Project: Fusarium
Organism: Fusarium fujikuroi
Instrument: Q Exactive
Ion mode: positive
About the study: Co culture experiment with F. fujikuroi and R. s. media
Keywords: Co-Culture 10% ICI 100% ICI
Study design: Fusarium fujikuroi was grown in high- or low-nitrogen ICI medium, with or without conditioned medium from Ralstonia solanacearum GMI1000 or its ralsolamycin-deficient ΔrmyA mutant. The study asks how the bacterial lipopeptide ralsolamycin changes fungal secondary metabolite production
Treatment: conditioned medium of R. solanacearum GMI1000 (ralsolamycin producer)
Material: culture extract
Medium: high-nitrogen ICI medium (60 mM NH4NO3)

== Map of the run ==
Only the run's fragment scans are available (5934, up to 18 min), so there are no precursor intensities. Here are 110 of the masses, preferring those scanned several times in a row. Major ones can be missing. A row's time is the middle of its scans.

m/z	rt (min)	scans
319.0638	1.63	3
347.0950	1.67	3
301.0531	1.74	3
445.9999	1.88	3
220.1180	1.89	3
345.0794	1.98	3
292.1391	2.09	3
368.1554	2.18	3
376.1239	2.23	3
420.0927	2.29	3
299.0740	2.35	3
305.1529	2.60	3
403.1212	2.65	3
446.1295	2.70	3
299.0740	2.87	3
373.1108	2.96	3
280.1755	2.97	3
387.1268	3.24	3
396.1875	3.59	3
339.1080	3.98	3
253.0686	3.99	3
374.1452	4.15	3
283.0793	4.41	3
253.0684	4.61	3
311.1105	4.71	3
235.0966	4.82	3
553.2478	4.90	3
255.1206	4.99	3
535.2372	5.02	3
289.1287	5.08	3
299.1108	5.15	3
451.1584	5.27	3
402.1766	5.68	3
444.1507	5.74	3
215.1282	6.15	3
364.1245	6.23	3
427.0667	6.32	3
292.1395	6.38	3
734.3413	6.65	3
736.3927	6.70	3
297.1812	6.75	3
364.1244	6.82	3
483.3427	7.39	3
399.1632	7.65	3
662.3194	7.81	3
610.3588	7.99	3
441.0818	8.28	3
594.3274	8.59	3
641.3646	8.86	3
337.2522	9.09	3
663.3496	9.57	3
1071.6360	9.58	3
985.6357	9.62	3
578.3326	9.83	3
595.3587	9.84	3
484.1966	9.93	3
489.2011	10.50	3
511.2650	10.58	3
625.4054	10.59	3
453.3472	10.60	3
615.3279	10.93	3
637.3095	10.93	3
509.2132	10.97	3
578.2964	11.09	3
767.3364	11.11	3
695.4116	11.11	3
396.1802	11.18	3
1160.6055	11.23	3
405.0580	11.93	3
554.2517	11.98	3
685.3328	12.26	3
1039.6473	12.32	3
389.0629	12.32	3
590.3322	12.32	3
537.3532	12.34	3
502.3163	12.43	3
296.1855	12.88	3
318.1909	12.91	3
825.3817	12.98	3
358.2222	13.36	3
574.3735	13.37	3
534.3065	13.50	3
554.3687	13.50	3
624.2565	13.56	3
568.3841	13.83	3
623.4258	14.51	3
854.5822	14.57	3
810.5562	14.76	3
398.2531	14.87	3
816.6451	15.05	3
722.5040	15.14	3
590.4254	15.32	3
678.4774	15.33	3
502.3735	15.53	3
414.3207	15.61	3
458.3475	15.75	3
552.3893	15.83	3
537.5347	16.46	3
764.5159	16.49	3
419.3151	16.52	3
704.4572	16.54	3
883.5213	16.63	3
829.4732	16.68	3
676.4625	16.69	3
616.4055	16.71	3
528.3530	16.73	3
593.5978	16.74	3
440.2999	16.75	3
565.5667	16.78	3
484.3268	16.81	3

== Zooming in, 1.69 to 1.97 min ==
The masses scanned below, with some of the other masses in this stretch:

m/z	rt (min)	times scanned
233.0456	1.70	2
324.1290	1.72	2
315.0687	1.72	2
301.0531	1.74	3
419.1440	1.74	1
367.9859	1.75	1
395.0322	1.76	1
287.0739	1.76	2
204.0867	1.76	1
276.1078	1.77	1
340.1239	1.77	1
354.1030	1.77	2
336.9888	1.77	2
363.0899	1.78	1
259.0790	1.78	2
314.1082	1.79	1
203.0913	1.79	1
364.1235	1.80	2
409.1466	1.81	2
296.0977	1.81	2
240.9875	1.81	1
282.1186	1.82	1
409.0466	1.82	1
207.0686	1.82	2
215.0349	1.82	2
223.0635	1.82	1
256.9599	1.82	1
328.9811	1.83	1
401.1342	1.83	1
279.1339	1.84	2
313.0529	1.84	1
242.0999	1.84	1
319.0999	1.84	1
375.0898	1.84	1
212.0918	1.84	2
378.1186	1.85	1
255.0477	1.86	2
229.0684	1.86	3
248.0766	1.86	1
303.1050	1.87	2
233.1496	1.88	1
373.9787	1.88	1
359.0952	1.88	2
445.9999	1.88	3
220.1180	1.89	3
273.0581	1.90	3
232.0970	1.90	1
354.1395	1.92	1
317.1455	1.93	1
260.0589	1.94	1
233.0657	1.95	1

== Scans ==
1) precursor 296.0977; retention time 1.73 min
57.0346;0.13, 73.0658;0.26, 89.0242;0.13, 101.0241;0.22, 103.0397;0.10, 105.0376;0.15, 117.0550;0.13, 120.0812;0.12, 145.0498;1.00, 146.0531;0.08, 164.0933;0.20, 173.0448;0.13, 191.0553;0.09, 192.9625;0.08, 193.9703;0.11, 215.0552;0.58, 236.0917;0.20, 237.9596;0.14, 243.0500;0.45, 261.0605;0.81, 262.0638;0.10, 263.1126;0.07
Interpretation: Likely formula C10H14O9 ([M+NH4]+, ion C10H18NO9+). Estimated probability 0.94.
Peaks:
57.0346: C3H5O+
73.0658: C4H9O+
89.0242: C3H5O3+
101.0241: C4H5O3+
103.0397: C4H7O3+
117.0550: C5H9O3+
145.0498: C6H9O4+
173.0448: C7H9O5+
191.0553: C7H11O6+
215.0552: C9H11O6+
243.0500: C10H11O7+ loss of 2 H2O + NH3
261.0605: C10H13O8+ loss of H2O + NH3

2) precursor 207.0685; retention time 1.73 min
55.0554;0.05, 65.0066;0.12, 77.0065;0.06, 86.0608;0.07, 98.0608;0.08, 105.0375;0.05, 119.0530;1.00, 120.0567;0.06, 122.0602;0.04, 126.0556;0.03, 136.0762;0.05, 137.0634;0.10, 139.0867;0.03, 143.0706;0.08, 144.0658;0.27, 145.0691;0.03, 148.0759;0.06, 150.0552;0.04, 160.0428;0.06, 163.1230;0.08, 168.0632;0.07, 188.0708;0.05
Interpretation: Formula candidates: C8H15O4S+, score 0.32. Fragments with one fitting formula: 144.0658 C6H10NO3+.

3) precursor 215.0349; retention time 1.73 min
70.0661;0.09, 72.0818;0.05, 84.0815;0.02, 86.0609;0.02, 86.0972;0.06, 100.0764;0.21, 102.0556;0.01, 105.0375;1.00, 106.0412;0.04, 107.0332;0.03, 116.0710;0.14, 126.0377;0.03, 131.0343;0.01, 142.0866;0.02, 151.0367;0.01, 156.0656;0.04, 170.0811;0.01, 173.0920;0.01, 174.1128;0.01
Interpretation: No annotation.

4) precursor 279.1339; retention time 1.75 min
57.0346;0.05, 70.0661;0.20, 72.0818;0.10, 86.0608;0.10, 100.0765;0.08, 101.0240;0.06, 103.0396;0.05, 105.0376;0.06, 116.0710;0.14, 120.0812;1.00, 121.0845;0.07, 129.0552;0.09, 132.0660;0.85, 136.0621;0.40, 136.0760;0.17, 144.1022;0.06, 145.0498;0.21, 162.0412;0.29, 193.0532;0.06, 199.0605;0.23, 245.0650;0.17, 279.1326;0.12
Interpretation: [M+H]+ of C14H18N2O4; a weak lead is NC(Cc1ccccc1)C(=O)N1CC(O)CC1C(=O)O or something close to it. Estimated probability 0.57. Class: Carboxylic acids and derivatives.
Peaks:
57.0346: C3H5O+
70.0661: C4H8N+
72.0818: C4H10N+
86.0608: C4H8NO+
100.0765: C5H10NO+
101.0240: C4H5O3+
103.0396: C4H7O3+
116.0710: C5H10NO2+
120.0812: C8H10N+
129.0552: C6H9O3+
132.0660: C5H10NO3+
136.0760: C8H10NO+
144.1022: C7H14NO2+
145.0498: C6H9O4+
279.1326: precursor

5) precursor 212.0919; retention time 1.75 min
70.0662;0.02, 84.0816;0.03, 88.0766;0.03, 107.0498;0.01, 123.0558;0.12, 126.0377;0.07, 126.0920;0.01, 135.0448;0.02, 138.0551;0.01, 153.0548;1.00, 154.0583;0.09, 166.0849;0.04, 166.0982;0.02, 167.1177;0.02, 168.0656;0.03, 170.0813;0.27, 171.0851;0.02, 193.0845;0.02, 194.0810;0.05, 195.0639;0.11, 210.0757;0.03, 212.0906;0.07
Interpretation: Likely formula C10H13NO4 ([M+H]+, ion C10H14NO4+). Estimated probability 0.94.
Peaks:
153.0548: C8H9O3+ loss of C2H5NO
170.0813: C8H12NO3+ loss of C2H2O
194.0810: C10H12NO3+ loss of H2O
212.0906: precursor

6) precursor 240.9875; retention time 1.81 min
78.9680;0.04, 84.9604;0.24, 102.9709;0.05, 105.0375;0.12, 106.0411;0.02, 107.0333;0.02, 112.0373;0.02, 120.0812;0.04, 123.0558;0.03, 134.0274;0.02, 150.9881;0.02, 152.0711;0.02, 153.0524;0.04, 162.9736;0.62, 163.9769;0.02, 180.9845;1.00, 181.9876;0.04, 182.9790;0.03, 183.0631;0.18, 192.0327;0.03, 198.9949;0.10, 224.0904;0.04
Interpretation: Likely inorganic or metal-containing ion. Estimated probability 0.80.

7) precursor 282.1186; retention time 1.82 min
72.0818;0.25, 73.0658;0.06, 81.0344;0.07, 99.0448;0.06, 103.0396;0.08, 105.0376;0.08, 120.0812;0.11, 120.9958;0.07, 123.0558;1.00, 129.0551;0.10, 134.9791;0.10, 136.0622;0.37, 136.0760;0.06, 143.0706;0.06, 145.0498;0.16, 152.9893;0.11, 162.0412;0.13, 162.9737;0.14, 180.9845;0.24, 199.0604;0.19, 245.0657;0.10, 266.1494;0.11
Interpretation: Precursor loses C6H10O4 to 136.0622. Fragments with one fitting formula: 136.0622 C5H6N5+, 129.0551 C6H9O3+, 123.0558 C6H7N2O+, 103.0396 C4H7O3+, 99.0448 C5H7O2+, 81.0344 C5H5O+.

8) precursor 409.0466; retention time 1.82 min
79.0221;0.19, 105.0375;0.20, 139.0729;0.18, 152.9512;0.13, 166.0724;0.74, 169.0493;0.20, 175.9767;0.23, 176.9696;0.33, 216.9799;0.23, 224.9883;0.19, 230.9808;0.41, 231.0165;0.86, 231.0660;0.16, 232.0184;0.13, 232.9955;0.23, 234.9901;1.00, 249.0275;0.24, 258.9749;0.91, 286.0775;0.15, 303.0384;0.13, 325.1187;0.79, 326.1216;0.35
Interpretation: Formula C18H11F3N2O4S ([M+H]+), rings plus double bonds: 13. No structure assigned.
Peaks:
79.0221: C2H7OS+
176.9696: C5HF2NO2S+•
231.0660: C13H11O4+

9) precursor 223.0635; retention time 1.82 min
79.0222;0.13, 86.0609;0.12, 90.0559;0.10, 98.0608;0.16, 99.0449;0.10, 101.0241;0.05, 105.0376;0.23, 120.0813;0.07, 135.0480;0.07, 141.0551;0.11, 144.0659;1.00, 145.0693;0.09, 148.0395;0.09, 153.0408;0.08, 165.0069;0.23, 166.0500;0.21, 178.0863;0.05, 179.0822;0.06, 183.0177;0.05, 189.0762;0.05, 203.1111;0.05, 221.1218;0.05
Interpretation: Fragments with one fitting formula: 144.0659 C6H10NO3+, 120.0813 C8H10N+, 99.0449 C5H7O2+.

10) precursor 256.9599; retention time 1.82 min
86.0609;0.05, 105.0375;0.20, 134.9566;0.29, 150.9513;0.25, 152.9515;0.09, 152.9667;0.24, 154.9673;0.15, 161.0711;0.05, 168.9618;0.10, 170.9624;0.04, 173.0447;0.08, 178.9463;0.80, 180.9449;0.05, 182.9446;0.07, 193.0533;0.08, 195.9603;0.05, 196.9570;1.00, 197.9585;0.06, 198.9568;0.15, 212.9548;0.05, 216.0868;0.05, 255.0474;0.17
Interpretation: Likely inorganic or metal-containing ion. Estimated probability 0.80.

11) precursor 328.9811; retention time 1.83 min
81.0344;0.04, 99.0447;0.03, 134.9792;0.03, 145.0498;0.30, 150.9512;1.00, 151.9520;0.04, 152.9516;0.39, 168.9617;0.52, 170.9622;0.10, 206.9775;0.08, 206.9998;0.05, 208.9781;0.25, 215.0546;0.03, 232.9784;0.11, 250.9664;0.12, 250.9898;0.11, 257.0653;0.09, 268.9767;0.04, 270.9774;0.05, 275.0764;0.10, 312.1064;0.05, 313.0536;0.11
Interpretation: Likely inorganic or metal-containing ion. Estimated probability 0.80.

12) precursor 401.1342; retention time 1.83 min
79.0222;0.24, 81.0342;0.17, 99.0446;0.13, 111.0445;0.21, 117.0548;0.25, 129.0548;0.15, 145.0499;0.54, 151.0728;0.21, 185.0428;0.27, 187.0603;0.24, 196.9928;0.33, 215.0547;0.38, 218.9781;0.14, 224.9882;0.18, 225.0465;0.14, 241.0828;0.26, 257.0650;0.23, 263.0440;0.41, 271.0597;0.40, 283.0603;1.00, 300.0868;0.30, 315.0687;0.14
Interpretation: Fragments with one fitting formula: 117.0548 C5H9O3+, 111.0445 C6H7O2+, 99.0446 C5H7O2+, 81.0342 C5H5O+.

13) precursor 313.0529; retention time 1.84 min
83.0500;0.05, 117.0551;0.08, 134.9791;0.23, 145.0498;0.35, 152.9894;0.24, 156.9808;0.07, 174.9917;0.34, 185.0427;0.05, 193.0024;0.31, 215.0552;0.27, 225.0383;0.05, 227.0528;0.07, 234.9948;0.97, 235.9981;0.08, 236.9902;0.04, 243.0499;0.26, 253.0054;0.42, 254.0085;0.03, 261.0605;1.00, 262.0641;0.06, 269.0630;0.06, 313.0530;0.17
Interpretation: Tentative composition C11H14NaO9+. Another ion of the same compound would help confirm this. Some main peaks are unassigned, so the spectrum may be mixed.

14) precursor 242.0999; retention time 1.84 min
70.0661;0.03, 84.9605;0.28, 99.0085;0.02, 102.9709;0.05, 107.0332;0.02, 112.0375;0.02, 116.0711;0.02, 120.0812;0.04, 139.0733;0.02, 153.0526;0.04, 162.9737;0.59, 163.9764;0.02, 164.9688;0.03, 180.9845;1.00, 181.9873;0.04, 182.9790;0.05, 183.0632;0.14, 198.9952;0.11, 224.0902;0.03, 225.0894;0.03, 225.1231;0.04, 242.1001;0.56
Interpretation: Ion formula C9H17NNaO5+; adduct and structure open. Another ion of the same compound would help confirm this. Some main peaks are unassigned, so the spectrum may be mixed.

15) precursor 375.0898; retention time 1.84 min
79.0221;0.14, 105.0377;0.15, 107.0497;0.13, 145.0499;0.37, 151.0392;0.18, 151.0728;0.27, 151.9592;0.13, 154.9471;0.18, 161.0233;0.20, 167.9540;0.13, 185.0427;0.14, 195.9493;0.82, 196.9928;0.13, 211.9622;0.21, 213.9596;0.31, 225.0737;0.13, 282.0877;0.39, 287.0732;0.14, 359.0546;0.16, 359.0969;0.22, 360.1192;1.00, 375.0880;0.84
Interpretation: Fragments with one fitting formula: 107.0497 C7H7O+.

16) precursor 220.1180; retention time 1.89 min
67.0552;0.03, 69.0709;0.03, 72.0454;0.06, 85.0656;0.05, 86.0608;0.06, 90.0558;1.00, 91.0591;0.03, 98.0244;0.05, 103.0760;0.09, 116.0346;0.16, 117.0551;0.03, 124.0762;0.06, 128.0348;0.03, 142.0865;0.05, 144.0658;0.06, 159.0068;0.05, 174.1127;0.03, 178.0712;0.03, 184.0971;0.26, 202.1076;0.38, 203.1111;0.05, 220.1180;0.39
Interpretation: Putatively pantothenic acid (C9H17NO5, [M+H]+): C(=O)(O)CCNC(=O)C(O)C(C)(C)CO. Belongs to Organic oxygen compounds / Organooxygen compounds.
Peaks:
67.0552: C5H7+
69.0709: C5H9+
72.0454: C3H6NO+
85.0656: C5H9O+
90.0558: C3H8NO2+
98.0244: C4H4NO2+
103.0760: C5H11O2+ (piece *C(O)C(C)(C)CO)
116.0346: C4H6NO3+ (piece *C(=O)NCCC(=O)O)
124.0762: C7H10NO+
142.0865: C7H12NO2+ loss of C2H6O3
174.1127: C8H16NO3+ loss of CH2O2
184.0971: C9H14NO3+ loss of 2 H2O
202.1076: C9H16NO4+ loss of H2O
220.1180: precursor

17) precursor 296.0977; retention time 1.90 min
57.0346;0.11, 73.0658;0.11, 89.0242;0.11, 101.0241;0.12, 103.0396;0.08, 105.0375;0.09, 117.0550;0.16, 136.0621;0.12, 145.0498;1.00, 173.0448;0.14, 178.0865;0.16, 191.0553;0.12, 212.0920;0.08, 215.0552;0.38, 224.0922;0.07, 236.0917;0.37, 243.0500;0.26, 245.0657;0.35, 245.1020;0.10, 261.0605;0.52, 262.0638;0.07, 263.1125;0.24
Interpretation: Likely formula C10H14O9 ([M+NH4]+, ion C10H18NO9+). Estimated probability 0.93.
Peaks:
57.0346: C3H5O+
73.0658: C4H9O+
89.0242: C3H5O3+
101.0241: C4H5O3+
103.0396: C4H7O3+
117.0550: C5H9O3+
145.0498: C6H9O4+
173.0448: C7H9O5+
191.0553: C7H11O6+
215.0552: C9H11O6+
243.0500: C10H11O7+ loss of 2 H2O + NH3
261.0605: C10H13O8+ loss of H2O + NH3

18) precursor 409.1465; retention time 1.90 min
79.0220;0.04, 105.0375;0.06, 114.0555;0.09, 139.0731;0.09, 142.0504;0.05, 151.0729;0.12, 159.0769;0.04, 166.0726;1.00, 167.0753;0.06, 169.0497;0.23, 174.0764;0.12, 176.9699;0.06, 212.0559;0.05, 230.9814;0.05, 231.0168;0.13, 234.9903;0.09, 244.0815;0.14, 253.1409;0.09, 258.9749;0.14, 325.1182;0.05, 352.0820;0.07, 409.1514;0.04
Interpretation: Fragments with one fitting formula: 142.0504 C6H8NO3+, 114.0555 C5H8NO2+.

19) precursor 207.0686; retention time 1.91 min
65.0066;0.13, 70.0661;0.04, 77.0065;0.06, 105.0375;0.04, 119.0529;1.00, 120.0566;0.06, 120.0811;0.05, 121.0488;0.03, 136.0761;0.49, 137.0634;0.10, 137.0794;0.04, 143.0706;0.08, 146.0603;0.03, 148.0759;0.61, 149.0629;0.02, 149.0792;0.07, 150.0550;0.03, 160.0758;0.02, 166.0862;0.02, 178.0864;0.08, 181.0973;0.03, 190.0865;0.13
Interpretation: Not annotated.

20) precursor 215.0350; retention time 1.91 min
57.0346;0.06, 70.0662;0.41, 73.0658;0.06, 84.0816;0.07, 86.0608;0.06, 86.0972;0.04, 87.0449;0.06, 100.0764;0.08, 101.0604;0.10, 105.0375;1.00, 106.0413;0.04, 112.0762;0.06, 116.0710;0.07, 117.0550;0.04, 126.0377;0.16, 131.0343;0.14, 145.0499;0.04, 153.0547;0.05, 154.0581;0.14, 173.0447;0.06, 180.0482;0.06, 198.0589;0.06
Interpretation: Fragments with one fitting formula: 86.0608 C4H8NO+.

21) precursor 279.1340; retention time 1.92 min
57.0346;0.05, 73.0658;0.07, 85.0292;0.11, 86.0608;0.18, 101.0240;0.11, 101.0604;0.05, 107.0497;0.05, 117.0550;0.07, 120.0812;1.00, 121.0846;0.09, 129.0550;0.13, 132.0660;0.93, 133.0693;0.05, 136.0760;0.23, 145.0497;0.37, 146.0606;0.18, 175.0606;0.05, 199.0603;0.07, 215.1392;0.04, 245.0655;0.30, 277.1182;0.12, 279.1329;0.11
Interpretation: [M+H]+ of C14H18N2O4; a weak lead is NC(Cc1ccccc1)C(=O)N1CC(O)CC1C(=O)O or something close to it. Estimated probability 0.54. Class: Carboxylic acids and derivatives.
Peaks:
57.0346: C3H5O+
73.0658: C4H9O+
85.0292: C4H5O2+
86.0608: C4H8NO+
101.0240: C4H5O3+
101.0604: C5H9O2+
107.0497: C7H7O+
117.0550: C5H9O3+
120.0812: C8H10N+
129.0550: C6H9O3+
132.0660: C5H10NO3+
136.0760: C8H10NO+
145.0497: C6H9O4+
146.0606: C9H8NO+
279.1329: precursor

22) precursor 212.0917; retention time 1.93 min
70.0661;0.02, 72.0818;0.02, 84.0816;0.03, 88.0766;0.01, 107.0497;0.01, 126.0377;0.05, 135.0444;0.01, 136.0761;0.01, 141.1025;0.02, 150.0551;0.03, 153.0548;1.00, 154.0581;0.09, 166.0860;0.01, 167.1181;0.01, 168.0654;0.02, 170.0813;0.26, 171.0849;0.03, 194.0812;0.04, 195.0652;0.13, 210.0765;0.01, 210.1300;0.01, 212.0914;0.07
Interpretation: Ion formula C10H14NO4+; adduct and structure open. Estimated probability 1.00.
Peaks:
153.0548: C8H9O3+ loss of C2H5NO
170.0813: C8H12NO3+ loss of C2H2O
195.0652: C10H11O4+ loss of NH3
212.0914: precursor

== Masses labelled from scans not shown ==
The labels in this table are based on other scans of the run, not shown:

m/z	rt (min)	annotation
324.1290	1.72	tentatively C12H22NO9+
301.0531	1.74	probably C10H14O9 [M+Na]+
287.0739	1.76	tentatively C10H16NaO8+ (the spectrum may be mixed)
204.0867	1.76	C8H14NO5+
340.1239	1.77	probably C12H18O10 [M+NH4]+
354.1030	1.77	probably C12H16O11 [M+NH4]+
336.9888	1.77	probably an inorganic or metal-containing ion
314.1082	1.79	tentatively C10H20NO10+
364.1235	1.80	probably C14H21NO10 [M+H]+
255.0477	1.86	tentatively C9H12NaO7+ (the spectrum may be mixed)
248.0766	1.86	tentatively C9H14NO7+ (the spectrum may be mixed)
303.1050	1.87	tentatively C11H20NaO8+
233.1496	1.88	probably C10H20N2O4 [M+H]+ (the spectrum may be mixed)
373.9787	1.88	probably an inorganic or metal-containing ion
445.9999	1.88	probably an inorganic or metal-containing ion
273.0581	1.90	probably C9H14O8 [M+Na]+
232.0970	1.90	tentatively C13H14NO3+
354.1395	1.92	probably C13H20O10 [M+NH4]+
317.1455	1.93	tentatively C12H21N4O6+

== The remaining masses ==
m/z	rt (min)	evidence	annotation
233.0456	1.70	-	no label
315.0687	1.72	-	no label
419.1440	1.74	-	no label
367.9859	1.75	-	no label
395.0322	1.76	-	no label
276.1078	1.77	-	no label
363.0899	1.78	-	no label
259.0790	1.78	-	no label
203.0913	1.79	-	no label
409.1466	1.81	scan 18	no label
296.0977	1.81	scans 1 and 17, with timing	probably [M+NH4]+ of the molecule that gives 301.0531 (C10H14O9)
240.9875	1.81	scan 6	probably an inorganic or metal-containing ion
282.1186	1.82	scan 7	no label
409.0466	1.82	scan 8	probably C18H11F3N2O4S [M+H]+
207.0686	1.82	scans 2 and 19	no label
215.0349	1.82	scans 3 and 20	no label
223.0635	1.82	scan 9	no label
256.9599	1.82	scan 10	probably an inorganic or metal-containing ion
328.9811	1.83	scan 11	probably an inorganic or metal-containing ion
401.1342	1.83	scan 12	no label
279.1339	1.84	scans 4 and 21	tentatively NC(Cc1ccccc1)C(=O)N1CC(O)CC1C(=O)O or an isomer, C14H18N2O4 [M+H]+
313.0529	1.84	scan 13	tentatively C11H14NaO9+ (the spectrum may be mixed)
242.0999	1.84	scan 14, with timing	probably [M+Na]+ of the molecule that gives 220.1180 (putatively pantothenic acid)
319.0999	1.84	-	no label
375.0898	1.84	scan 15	no label
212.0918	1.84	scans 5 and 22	probably C10H13NO4 [M+H]+
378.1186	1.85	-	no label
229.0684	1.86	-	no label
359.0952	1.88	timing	probably [M+Na]+ of the molecule that gives 354.1395 (C13H20O10)
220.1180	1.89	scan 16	putatively pantothenic acid, C9H17NO5 [M+H]+
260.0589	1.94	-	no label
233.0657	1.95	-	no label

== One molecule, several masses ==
- At 1.74 min, 2 masses probably come from one molecule, C10H14O9: 301.0531 [M+Na]+ and 296.0977 [M+NH4]+.
- At 1.89 min, 2 masses probably come from one molecule, putatively pantothenic acid (C9H17NO5): 220.1180 [M+H]+ and 242.0999 [M+Na]+.
- At 1.92 min, 2 masses probably come from one molecule, C13H20O10: 354.1395 [M+NH4]+ and 359.0952 [M+Na]+.